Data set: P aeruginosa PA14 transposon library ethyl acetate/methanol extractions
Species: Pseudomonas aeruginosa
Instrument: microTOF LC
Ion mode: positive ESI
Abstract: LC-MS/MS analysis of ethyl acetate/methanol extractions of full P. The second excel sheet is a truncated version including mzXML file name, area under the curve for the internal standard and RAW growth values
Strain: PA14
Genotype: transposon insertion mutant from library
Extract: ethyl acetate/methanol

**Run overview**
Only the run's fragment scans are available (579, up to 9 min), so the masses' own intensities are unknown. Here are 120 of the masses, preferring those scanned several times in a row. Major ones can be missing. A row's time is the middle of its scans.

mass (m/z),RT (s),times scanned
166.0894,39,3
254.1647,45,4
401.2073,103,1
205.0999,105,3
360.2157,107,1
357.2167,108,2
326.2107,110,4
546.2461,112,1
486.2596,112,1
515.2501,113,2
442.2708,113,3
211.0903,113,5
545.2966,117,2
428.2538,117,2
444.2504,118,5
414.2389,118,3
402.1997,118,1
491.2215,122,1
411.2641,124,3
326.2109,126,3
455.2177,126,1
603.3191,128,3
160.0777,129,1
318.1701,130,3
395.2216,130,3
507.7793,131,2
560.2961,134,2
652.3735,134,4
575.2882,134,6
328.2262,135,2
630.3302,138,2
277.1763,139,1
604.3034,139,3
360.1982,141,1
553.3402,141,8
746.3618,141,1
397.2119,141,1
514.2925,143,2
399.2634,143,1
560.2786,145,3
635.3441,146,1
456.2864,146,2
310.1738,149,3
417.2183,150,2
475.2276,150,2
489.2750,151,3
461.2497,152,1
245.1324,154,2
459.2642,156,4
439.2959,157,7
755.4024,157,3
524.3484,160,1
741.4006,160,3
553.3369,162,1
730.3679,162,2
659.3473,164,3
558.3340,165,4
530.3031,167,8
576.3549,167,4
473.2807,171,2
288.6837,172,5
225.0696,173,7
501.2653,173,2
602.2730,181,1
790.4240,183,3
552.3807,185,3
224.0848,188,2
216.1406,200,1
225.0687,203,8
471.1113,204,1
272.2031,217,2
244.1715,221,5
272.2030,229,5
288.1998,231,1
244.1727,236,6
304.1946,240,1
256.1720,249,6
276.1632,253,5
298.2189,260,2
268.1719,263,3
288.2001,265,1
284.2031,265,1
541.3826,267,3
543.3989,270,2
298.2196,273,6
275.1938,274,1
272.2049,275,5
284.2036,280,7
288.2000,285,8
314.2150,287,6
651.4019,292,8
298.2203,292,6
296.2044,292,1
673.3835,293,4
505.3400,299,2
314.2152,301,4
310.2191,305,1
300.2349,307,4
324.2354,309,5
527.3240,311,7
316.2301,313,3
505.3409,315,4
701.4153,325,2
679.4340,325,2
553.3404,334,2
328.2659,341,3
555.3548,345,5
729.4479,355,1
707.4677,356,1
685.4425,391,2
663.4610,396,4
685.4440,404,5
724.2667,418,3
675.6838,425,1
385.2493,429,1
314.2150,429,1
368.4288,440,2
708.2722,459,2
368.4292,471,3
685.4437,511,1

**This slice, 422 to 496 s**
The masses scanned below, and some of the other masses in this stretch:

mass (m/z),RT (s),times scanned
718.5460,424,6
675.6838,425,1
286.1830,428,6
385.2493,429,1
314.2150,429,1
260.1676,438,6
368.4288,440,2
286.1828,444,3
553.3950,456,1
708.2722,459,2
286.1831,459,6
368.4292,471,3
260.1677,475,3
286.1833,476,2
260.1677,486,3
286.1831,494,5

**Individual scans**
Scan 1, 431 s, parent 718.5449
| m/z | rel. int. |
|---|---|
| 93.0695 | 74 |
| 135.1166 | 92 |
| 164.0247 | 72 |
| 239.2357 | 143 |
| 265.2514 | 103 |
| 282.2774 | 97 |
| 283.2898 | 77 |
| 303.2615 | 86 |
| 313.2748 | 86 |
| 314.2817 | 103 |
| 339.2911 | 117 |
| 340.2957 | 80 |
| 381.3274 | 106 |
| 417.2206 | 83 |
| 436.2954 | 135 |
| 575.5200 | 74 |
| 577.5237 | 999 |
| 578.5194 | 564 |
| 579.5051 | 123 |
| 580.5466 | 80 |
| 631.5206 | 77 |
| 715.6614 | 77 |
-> Tentative composition C39H77NO8P+. Confidence 0.83.
Fragment ions:
93.0695 = C7H9+
135.1166 = C10H15+
239.2357 = C16H31O+
265.2514 = C18H33O+
282.2774 = C18H36NO+
313.2748 = C19H37O3+
339.2911 = C21H39O3+
577.5237 = C37H69O4+
579.5051 = C33H72O5P+

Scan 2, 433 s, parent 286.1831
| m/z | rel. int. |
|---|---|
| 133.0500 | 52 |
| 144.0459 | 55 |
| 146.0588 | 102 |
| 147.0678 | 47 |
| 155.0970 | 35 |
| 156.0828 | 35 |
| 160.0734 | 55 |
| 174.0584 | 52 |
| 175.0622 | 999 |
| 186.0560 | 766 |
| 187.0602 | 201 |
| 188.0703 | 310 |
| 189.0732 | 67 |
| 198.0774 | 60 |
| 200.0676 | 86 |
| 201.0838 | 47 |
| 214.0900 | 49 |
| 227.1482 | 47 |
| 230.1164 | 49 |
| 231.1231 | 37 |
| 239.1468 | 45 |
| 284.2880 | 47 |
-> Reads as calcium adduct ion (CaC15H29NNa+). Confidence 0.79.

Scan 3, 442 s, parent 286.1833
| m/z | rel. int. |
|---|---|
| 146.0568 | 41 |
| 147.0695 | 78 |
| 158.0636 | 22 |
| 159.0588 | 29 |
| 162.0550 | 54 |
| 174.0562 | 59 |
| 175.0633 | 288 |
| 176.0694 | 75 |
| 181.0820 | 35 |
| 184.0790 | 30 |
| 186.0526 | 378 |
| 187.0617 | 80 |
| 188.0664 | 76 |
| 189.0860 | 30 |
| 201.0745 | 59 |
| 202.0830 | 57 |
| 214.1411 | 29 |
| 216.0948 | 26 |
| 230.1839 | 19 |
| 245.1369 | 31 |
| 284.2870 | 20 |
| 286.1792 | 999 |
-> Reads as calcium adduct ion (CaC17H28N+). Confidence 0.73.

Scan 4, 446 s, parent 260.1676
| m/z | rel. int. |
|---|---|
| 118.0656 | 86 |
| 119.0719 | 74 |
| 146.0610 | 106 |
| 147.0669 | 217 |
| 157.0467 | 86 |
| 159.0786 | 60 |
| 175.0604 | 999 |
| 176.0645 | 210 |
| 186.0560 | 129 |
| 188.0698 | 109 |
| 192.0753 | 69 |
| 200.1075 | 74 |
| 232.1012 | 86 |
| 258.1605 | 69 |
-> C16H22NO2+; most likely C16H21NO2 as [M+H]+. No structure assigned.

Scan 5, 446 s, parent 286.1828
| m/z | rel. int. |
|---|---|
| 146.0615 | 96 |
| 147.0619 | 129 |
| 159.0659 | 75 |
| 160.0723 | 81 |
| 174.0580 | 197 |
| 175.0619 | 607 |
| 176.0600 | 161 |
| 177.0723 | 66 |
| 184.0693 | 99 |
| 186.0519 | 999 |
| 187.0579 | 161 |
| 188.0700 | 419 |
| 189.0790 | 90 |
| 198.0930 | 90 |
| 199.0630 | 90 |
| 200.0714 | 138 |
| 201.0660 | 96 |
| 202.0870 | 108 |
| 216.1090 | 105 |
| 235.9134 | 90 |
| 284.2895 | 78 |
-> Reads as calcium adduct ion (CaC17H28N+). Confidence 0.81.

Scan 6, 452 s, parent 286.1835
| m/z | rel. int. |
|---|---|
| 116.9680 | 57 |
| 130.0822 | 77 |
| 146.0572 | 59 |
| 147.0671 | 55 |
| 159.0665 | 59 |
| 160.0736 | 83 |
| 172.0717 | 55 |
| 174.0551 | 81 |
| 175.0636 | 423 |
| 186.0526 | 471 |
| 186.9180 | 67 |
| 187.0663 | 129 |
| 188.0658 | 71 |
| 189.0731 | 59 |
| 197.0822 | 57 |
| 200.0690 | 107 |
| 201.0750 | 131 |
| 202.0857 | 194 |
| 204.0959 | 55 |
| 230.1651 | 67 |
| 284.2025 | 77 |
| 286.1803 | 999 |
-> Tentative composition C18H24NO2+.

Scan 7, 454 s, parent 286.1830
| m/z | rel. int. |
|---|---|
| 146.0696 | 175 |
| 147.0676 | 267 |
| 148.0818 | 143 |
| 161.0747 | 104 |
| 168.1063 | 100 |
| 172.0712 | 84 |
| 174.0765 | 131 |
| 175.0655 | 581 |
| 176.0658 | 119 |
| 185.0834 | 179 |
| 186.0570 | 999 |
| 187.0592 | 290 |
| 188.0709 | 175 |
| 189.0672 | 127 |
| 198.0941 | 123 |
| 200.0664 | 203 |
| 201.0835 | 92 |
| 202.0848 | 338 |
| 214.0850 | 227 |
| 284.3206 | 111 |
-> Reads as calcium adduct ion (CaC17H28N+). Confidence 0.81.

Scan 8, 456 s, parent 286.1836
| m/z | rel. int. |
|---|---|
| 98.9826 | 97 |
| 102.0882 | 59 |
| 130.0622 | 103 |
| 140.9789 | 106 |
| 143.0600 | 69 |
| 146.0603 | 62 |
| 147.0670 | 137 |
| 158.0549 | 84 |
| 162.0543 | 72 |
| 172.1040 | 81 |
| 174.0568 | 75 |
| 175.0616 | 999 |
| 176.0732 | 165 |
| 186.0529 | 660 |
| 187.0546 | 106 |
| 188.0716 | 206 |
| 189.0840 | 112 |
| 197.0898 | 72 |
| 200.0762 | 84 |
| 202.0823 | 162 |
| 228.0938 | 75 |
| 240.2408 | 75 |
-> Tentative composition C18H24NO2+. A better scan would help confirm this. Confidence 0.78.
Fragment ions:
146.0603 = C9H8NO+
162.0543 = C9H8NO2+
174.0568 = C10H8NO2+
186.0529 = C11H8NO2+
188.0716 = C11H10NO2+ (loss of C7H14)

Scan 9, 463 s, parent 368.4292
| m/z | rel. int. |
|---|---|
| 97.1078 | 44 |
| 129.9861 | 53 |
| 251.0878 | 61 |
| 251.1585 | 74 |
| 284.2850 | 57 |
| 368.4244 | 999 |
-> Tentative composition C25H54N+. A better scan would help confirm this.

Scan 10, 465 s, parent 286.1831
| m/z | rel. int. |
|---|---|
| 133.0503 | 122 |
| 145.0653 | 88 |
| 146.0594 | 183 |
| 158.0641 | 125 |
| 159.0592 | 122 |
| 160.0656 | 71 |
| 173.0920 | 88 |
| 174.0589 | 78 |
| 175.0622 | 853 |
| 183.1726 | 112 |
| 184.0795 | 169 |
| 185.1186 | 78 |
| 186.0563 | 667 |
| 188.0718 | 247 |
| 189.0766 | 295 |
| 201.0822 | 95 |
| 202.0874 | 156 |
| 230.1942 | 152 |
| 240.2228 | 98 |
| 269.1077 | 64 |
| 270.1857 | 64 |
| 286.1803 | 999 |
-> Tentative composition C18H24NO2+. A better scan would help confirm this. Confidence 0.72.
Candidates for C18H23NO2 [M+H]+, with the chance of each:
1-hydroxy-2-(non-1-en-1-yl)quinolin-4-one, CCCCCCCC=Cc1cc(=O)c2ccccc2n1O, p=9%
CCCCCC=CCc1c(C)c(O)c2ccccc2[n+]1[O-], p=4%
other, p=87%
Fragment ions:
145.0653 = C10H9O+
146.0594 = C9H8NO+
186.0563 = C11H8NO2+
188.0718 = C11H10NO2+ (loss of C7H14)
202.0874 = C12H12NO2+ (loss of C6H12)
286.1803 = precursor

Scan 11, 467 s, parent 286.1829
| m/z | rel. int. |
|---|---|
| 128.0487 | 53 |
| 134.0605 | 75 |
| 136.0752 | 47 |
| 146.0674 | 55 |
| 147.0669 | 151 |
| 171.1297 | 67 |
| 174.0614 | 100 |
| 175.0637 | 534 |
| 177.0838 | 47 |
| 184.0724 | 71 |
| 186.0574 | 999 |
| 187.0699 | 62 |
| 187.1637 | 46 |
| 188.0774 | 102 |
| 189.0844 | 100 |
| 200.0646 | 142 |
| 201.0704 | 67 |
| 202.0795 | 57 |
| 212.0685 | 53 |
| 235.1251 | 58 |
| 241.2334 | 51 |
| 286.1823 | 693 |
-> Ion formula C18H24NO2+; adduct and structure open. A better scan would help confirm this. Some main peaks are unassigned, so the spectrum may be mixed.

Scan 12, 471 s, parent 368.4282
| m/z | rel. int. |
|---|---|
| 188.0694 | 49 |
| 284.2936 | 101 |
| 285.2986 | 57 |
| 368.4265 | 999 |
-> Tentative composition C25H54N+. A better scan would help confirm this.

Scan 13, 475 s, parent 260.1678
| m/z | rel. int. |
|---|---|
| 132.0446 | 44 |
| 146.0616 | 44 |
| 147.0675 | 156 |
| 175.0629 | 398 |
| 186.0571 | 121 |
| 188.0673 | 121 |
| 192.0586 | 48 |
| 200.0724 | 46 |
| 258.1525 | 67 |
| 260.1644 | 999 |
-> C16H22NO2+; most likely C16H21NO2 as [M+H]+. No structure assigned. Confidence 0.77.
Candidates for C16H21NO2 [M+H]+, with the chance of each:
2-heptyl-3-hydroxy-4(1H)-Quinolone, CCCCCCCc1nc2ccccc2c(O)c1O, p=38%
other, p=62%
Fragment ions:
132.0446 = C8H6NO+
146.0616 = C9H8NO+
260.1644 = precursor

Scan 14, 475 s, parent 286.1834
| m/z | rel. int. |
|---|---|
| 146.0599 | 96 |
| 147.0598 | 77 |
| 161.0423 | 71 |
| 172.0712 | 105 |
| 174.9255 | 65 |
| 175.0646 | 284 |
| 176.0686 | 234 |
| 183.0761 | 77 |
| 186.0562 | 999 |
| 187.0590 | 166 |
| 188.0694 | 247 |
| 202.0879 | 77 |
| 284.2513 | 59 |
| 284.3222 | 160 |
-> Reads as calcium adduct ion (CaC15H29NNa+). Confidence 0.79.

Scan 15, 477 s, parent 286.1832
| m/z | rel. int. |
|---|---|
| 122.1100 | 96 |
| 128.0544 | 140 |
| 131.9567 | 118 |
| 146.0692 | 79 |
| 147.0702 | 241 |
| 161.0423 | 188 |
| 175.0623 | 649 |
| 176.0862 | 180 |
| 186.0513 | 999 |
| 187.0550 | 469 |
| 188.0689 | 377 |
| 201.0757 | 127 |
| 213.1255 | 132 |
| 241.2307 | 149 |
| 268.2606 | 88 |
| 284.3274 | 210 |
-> Tentative composition C18H24NO2+. A better scan would help confirm this.

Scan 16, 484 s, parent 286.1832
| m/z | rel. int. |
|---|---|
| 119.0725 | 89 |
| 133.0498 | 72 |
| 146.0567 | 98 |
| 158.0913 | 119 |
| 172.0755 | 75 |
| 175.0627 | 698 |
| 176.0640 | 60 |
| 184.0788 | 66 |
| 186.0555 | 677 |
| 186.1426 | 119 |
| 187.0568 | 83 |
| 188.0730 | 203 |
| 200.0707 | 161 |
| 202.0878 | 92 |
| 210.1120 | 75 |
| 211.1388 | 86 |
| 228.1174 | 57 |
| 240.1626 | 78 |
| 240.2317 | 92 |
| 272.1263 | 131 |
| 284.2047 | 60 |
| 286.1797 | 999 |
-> C18H24NO2+; most likely C18H23NO2 as [M+H]+. No structure assigned. A better scan would help confirm this. Confidence 0.83.
Fragment ions:
172.0755 = C11H10NO+
186.0555 = C11H8NO2+
200.0707 = C12H10NO2+ (loss of C6H14)
202.0878 = C12H12NO2+ (loss of C6H12)
286.1797 = precursor

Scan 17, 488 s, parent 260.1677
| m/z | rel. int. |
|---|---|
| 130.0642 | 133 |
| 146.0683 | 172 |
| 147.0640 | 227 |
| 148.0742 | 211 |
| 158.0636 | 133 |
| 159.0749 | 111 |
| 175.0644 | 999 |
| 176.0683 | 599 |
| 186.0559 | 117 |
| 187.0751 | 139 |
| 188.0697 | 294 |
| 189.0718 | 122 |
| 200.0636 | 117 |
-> [M+H]+ of C16H21NO2; best candidate, uncertain: 2-heptyl-3-hydroxy-4(1H)-Quinolone, CCCCCCCc1nc2ccccc2c(O)c1O. Confidence 0.68.
Candidates for C16H21NO2 [M+H]+, with the chance of each:
2-heptyl-3-hydroxy-4(1H)-Quinolone, CCCCCCCc1nc2ccccc2c(O)c1O, p=68%
other, p=32%
Fragment ions:
130.0642 = C9H8N+
148.0742 = C9H10NO+
187.0751 = C12H11O2+ (loss of C4H11N)
188.0697 = C11H10NO2+ (loss of C5H12)

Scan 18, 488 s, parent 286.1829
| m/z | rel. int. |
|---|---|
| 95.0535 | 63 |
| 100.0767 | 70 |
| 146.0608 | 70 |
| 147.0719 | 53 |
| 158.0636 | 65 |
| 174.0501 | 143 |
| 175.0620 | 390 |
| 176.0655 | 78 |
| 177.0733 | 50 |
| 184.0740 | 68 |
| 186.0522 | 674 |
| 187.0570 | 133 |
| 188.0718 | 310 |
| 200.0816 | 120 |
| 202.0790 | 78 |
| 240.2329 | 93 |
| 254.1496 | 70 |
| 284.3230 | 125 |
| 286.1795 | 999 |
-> Tentative composition C18H24NO2+. A better scan would help confirm this.

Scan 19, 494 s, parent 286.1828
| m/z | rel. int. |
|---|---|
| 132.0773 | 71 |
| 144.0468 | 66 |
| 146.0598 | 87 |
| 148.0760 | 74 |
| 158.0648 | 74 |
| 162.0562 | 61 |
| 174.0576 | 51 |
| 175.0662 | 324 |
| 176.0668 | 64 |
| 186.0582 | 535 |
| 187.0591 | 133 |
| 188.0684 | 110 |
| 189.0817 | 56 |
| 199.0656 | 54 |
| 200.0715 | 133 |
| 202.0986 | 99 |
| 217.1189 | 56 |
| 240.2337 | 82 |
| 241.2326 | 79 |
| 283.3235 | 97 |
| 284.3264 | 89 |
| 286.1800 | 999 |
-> Tentative composition C18H24NO2+. A better scan would help confirm this.

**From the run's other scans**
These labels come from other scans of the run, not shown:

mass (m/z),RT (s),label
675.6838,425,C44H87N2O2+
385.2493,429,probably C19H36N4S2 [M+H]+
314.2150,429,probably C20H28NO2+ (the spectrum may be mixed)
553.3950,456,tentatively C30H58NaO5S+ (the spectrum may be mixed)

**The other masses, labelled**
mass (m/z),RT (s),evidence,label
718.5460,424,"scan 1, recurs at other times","tentatively C39H77NO8P+ (perhaps background, or a peak's tail)"
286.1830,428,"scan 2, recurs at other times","probably a calcium adduct ion (perhaps background, or a peak's tail)"
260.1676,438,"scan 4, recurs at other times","probably C16H21NO2 [M+H]+ (perhaps background, or a peak's tail)"
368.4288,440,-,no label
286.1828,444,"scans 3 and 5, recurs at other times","probably a calcium adduct ion (perhaps background, or a peak's tail)"
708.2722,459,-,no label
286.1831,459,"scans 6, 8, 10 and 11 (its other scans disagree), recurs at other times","tentatively C18H24NO2+ (perhaps background, or a peak's tail)"
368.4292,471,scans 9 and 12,tentatively C25H54N+
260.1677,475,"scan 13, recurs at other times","probably C16H21NO2 [M+H]+ (perhaps background, or a peak's tail)"
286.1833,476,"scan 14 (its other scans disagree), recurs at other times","probably a calcium adduct ion (perhaps background, or a peak's tail)"
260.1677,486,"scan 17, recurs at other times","tentatively 2-heptyl-3-hydroxy-4(1H)-Quinolone, C16H21NO2 [M+H]+ (perhaps background, or a peak's tail)"
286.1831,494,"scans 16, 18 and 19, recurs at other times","probably C18H23NO2 [M+H]+ (perhaps background, or a peak's tail)"